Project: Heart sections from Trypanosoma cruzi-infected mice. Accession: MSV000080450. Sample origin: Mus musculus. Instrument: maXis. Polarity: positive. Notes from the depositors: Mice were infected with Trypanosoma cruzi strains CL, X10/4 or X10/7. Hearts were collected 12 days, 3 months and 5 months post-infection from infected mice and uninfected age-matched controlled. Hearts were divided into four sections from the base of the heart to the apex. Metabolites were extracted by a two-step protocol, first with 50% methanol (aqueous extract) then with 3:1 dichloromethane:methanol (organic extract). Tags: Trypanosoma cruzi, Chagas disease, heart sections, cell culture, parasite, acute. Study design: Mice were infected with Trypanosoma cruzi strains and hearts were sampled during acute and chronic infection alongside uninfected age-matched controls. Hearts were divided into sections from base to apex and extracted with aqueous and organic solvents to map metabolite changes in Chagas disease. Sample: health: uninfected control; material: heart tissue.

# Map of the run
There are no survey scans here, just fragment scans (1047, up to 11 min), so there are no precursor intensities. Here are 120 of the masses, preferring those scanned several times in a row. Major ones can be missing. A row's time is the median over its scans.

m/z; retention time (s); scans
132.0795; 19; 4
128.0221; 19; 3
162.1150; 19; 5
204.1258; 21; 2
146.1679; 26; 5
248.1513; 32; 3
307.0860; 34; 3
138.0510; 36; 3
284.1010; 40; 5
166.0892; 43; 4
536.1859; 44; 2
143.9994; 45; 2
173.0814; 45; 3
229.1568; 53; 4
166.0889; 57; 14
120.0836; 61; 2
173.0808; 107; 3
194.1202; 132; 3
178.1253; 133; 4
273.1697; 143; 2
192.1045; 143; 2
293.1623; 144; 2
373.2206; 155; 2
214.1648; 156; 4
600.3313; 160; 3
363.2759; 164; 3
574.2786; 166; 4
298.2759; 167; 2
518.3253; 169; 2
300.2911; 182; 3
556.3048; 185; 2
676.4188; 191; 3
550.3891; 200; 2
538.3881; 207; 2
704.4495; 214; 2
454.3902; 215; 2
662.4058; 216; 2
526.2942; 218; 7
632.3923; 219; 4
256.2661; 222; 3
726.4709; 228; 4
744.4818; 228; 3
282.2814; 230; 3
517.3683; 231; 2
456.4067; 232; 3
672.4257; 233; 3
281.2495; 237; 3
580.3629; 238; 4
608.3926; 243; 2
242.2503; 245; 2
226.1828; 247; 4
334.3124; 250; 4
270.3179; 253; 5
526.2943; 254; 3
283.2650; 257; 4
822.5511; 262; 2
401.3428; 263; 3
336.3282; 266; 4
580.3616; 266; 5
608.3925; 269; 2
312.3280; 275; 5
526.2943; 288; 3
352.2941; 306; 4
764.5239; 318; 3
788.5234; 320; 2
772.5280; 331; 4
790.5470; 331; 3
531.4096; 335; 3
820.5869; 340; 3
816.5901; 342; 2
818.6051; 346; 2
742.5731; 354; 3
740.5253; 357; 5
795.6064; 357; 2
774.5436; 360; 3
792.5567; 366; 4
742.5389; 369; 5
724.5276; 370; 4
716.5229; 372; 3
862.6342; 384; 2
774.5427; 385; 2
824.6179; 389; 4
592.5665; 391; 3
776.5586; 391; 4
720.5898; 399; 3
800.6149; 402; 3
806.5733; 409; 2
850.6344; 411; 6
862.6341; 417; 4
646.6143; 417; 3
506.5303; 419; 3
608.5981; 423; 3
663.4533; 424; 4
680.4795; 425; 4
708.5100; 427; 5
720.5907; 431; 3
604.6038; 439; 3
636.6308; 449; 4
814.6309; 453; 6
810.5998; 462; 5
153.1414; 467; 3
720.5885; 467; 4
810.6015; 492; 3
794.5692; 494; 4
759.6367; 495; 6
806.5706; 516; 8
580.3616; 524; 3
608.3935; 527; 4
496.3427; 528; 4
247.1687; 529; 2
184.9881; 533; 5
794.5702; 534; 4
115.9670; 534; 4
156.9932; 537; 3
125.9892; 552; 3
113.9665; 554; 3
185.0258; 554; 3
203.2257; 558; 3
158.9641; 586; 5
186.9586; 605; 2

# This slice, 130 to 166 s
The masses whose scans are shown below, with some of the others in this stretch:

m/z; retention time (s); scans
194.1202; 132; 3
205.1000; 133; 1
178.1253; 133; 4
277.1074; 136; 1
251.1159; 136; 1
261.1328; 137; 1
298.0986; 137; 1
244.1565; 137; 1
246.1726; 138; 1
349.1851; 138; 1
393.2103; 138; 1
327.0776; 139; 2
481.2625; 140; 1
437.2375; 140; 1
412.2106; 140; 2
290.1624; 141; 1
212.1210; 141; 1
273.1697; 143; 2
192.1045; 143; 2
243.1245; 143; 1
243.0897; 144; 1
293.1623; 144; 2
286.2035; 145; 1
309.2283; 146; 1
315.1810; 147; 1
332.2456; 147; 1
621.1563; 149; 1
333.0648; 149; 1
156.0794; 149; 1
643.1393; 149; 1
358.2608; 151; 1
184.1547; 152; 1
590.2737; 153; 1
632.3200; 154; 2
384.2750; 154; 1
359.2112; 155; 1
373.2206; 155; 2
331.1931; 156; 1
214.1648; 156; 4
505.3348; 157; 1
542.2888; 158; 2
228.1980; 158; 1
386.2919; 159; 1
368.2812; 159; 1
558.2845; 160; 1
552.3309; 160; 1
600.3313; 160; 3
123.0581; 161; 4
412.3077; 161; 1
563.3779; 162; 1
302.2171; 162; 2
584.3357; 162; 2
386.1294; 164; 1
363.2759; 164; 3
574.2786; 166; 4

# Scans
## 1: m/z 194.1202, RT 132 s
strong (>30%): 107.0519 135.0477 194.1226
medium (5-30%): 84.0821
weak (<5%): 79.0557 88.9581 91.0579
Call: Losses from the precursor: C3H9N to 135.0477. Tentative formulas, best first: C8H20NO2S+ 0.55. If right, neutral C8H19NO2S, [M+H]+. Assuming C8H20NO2S+: assigned product ions: 135.0477 C5H11O2S+, 107.0519 C4H11OS+, 91.0579 C4H11S+, 84.0821 C5H10N+, 79.0557 C6H7+.

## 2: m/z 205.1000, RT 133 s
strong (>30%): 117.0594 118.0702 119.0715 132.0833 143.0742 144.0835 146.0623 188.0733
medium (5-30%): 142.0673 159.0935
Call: Losses from the precursor: NH3 to 188.0733.

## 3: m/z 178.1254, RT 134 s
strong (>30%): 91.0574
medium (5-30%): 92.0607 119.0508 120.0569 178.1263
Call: Tentative formulas, best first: C8H20NOS+ 0.08.

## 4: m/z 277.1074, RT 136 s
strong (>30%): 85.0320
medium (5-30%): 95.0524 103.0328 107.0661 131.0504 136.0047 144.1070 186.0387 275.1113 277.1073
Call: Tentative composition C15H17O5+. Much of the strong signal is not assigned to this ion.

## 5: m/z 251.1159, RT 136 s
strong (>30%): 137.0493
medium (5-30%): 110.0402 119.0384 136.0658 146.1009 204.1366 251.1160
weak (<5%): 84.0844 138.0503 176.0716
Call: Ion formula C11H15N4O3+; adduct and structure open. A better scan would help confirm this. Much of the strong signal is not assigned to this ion.

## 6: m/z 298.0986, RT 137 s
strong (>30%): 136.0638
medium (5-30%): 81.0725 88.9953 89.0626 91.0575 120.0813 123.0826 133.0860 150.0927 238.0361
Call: [M+H]+ of C11H15N5O3S; a weak lead is 5'-methylthioadenosine, CSCC1OC(n2cnc3c(N)ncnc32)C(O)C1O or something close to it. A better scan would help confirm this. (p = 0.69).
Candidates for C11H15N5O3S [M+H]+, with the chance of each:
- 5'-methylthioadenosine, CSCC1OC(n2cnc3c(N)ncnc32)C(O)C1O: 0.37
- CC1(n2cnc3c(N)ncnc32)OC(CO)C(O)C1S: 0.03
- none of these: 0.60
Assigned peaks:
- m/z 91.0575 C4H11S+
- m/z 120.0813 C8H10N+
- m/z 150.0927 C9H12NO+

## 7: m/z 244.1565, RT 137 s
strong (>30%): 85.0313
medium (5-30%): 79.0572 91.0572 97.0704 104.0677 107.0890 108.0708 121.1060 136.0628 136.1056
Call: No annotation.

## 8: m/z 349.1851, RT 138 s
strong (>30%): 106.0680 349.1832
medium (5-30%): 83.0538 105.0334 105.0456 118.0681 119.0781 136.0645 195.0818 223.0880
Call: Not annotated.

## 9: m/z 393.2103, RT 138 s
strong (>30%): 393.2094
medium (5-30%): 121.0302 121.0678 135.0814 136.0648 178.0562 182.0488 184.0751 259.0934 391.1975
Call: No annotation.

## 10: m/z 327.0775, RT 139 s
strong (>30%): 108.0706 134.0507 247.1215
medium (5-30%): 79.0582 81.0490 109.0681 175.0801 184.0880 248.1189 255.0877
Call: Losses from the precursor: SO3 to 247.1215.

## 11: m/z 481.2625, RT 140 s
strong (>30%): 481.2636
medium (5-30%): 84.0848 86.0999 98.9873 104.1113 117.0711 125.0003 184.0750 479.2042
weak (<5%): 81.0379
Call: Fragments with one fitting formula: 117.0711 C9H9+.

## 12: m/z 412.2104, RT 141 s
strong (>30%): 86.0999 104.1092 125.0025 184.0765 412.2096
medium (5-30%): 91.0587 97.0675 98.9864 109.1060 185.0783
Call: Ion C17H35NO8P+, likely [M+H]+ of C17H34NO8P; structure open. A better scan would help confirm this. (p = 0.71)

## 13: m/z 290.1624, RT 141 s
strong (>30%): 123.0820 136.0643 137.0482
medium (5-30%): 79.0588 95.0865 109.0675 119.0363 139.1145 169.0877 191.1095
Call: Tentative composition C13H24NO6+. A better scan would help confirm this. (p = 0.75).
Assigned peaks:
- m/z 95.0865 C7H11+
- m/z 123.0820 C8H11O+

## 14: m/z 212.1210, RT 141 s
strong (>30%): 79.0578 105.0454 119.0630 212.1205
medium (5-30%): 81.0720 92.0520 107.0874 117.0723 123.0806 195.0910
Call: Tentative composition C10H18N3S+. A better scan would help confirm this. (p = 0.83).
Candidates for C10H17N3S [M+H]+, with the chance of each:
- Pramipexole, CCCNC1CCc2nc(N)sc2C1: 0.19
- none of these: 0.81
Assigned peaks:
- m/z 92.0520 C3H10NS+
- m/z 105.0454 C6H5N2+
- m/z 117.0723 C6H13S+ (loss of C4H5N3)
- m/z 119.0630 C4H11N2S+ (loss of C6H7N)
- m/z 212.1205 precursor

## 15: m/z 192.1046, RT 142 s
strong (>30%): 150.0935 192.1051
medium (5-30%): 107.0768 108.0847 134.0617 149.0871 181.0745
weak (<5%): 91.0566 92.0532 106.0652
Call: Losses from the precursor: C2H2O to 150.0935.

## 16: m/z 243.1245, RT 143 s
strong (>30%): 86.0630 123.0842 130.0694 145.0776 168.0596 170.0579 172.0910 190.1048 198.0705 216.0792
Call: Unassigned.

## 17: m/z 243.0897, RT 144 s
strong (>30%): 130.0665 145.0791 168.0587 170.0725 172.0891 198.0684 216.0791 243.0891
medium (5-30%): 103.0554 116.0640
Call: Ion formula C12H11N4O2+; adduct and structure open. A better scan would help confirm this. Much of the strong signal is not assigned to this ion.

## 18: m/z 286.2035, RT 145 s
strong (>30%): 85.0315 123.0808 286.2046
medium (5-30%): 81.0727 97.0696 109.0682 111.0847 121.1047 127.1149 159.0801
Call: Ion formula C15H28NO4+; adduct and structure open. A better scan would help confirm this. Much of the strong signal is not assigned to this ion.

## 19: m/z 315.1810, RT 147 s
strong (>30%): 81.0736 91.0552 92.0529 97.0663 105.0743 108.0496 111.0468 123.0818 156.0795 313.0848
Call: Fragments with one fitting formula: 123.0818 C8H11O+, 97.0663 C6H9O+, 91.0552 C7H7+.

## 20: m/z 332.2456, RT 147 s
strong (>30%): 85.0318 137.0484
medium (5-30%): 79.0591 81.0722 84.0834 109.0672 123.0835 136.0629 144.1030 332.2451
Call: Ion formula C17H34NO5+; adduct and structure open. A better scan would help confirm this. Much of the strong signal is not assigned to this ion.

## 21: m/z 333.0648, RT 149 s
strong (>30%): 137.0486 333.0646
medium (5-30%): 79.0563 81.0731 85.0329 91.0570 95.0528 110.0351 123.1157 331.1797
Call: Likely Sulfadimethoxine, COc1cc(NS(=O)(=O)c2ccc(N)cc2)nc(OC)n1 or a close isomer (C12H14N4O4S, [M+Na]+). Another ion of the same compound would help confirm this. (p = 0.75).
Assigned peaks:
- m/z 91.0570 C4H11S+
- m/z 110.0351 C4H4N3O+
- m/z 333.0646 precursor

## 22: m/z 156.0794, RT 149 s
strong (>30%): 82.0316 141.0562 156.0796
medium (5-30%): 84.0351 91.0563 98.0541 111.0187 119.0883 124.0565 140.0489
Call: Tentative composition C11H10N+. May be an in-source fragment.

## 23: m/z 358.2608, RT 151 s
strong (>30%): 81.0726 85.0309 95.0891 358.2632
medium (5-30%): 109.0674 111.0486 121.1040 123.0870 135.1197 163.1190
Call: Ion formula C19H36NO5+; adduct and structure open. A better scan would help confirm this. Much of the strong signal is not assigned to this ion.

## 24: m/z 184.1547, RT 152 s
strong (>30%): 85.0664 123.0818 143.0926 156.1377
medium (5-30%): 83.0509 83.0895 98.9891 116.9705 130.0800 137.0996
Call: Unknown.

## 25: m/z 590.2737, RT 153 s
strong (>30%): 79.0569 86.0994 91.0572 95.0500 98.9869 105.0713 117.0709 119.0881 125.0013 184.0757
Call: Fragments with one fitting formula: 117.0709 C9H9+.

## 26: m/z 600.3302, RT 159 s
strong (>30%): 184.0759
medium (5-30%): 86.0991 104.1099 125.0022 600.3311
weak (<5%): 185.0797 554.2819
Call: Ion C30H51NO9P+, likely [M+H]+ of C30H50NO9P; structure open. (p = 0.72) Class: Glycerophospholipids.

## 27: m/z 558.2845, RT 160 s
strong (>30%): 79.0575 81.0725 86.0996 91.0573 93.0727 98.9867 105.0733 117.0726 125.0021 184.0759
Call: No confident match or formula.

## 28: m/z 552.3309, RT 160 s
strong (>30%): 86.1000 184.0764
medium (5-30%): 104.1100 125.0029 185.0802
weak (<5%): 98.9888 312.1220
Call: Tentatively the lipid PC 18:1;O (C26H50NO9P, [M+H]+). (p = 0.72).
Assigned peaks:
- m/z 312.1220 C11H23NO7P+

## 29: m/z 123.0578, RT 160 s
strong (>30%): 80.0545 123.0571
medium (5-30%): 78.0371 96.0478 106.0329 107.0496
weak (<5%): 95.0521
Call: Losses from the precursor: HCN to 96.0478, CH3NO to 78.0371.

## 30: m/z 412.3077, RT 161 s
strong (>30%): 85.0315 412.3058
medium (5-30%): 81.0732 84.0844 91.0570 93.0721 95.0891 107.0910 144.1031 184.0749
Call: Ion formula C23H42NO5+; adduct and structure open. A better scan would help confirm this. Much of the strong signal is not assigned to this ion.

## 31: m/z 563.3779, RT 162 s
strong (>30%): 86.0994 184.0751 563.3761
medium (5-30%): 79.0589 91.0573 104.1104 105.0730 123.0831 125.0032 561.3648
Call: No annotation.

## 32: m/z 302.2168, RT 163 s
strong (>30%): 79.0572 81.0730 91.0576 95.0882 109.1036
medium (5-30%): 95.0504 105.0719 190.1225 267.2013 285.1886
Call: Tentative composition C13H28N5O3+. The call may need more than this one scan. Much of the strong signal is not assigned to this ion.

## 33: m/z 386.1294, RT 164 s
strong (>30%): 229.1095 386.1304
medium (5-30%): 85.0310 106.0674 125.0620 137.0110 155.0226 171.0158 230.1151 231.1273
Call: Ion C18H20N5O3S+, likely [M+H]+ of C18H19N5O3S; structure open. (p = 0.72).
Assigned peaks:
- m/z 106.0674 C4H12NS+
- m/z 229.1095 C12H13N4O+
- m/z 386.1304 precursor

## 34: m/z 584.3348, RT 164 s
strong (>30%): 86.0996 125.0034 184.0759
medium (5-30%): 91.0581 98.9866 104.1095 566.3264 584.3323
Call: Tentatively the lipid LPC 22:6;O (C30H50NO8P, [M+H]+). (p = 0.57).
Assigned peaks:
- m/z 566.3264 C30H49NO7P+ (loss of H2O)
- m/z 584.3323 precursor

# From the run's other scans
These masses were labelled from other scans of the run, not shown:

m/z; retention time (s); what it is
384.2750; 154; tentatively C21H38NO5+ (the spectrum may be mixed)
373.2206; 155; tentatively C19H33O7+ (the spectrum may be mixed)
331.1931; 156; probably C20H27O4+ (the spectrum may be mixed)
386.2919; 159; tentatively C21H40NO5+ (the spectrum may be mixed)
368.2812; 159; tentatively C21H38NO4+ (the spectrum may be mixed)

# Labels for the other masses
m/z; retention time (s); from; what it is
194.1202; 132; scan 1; unassigned
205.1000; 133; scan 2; unassigned
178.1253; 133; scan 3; unassigned
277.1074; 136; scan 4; tentatively C15H17O5+ (the spectrum may be mixed)
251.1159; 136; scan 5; probably C11H15N4O3+ (the spectrum may be mixed)
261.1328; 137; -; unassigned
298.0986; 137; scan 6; tentatively 5'-methylthioadenosine or an isomer, C11H15N5O3S [M+H]+
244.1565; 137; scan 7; unassigned
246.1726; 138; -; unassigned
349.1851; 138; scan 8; unassigned
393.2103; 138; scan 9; unassigned
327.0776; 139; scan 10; unassigned
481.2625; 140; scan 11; unassigned
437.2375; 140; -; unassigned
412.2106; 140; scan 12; probably C17H34NO8P [M+H]+
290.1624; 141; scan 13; tentatively C13H24NO6+
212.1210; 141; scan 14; tentatively C10H18N3S+
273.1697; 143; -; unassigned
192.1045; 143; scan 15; unassigned
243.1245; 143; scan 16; unassigned
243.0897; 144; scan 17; probably C12H11N4O2+ (the spectrum may be mixed)
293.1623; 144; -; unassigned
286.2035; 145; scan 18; probably C15H28NO4+ (the spectrum may be mixed)
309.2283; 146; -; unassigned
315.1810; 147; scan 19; unassigned
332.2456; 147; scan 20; probably C17H34NO5+ (the spectrum may be mixed)
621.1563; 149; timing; probably [2M+H]+ of the molecule that gives 333.0648 (likely Sulfadimethoxine or an isomer), often an added standard
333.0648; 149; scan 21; likely Sulfadimethoxine or an isomer, C12H14N4O4S [M+Na]+, often an added standard
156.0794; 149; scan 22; tentatively C11H10N+
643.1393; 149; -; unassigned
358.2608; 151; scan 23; probably C19H36NO5+ (the spectrum may be mixed)
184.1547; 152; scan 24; unassigned
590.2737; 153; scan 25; unassigned
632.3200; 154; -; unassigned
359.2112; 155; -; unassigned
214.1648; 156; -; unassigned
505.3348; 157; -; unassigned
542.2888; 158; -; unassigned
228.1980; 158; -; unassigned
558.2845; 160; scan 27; unassigned
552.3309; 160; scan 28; tentatively PC 18:1;O, C26H50NO9P [M+H]+
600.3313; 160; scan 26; probably C30H50NO9P [M+H]+
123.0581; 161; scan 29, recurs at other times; unassigned (perhaps background, or a peak's tail)
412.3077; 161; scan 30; probably C23H42NO5+ (the spectrum may be mixed)
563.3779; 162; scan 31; unassigned
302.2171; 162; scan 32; tentatively C13H28N5O3+ (the spectrum may be mixed)
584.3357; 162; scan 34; tentatively LPC 22:6;O, C30H50NO8P [M+H]+
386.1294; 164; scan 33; probably C18H19N5O3S [M+H]+
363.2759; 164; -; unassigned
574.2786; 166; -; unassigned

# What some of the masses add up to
- At 149 s, 2 masses probably come from one molecule, likely Sulfadimethoxine or an isomer (C12H14N4O4S), often an added standard: 333.0648 [M+Na]+ and 621.1563 [2M+H]+.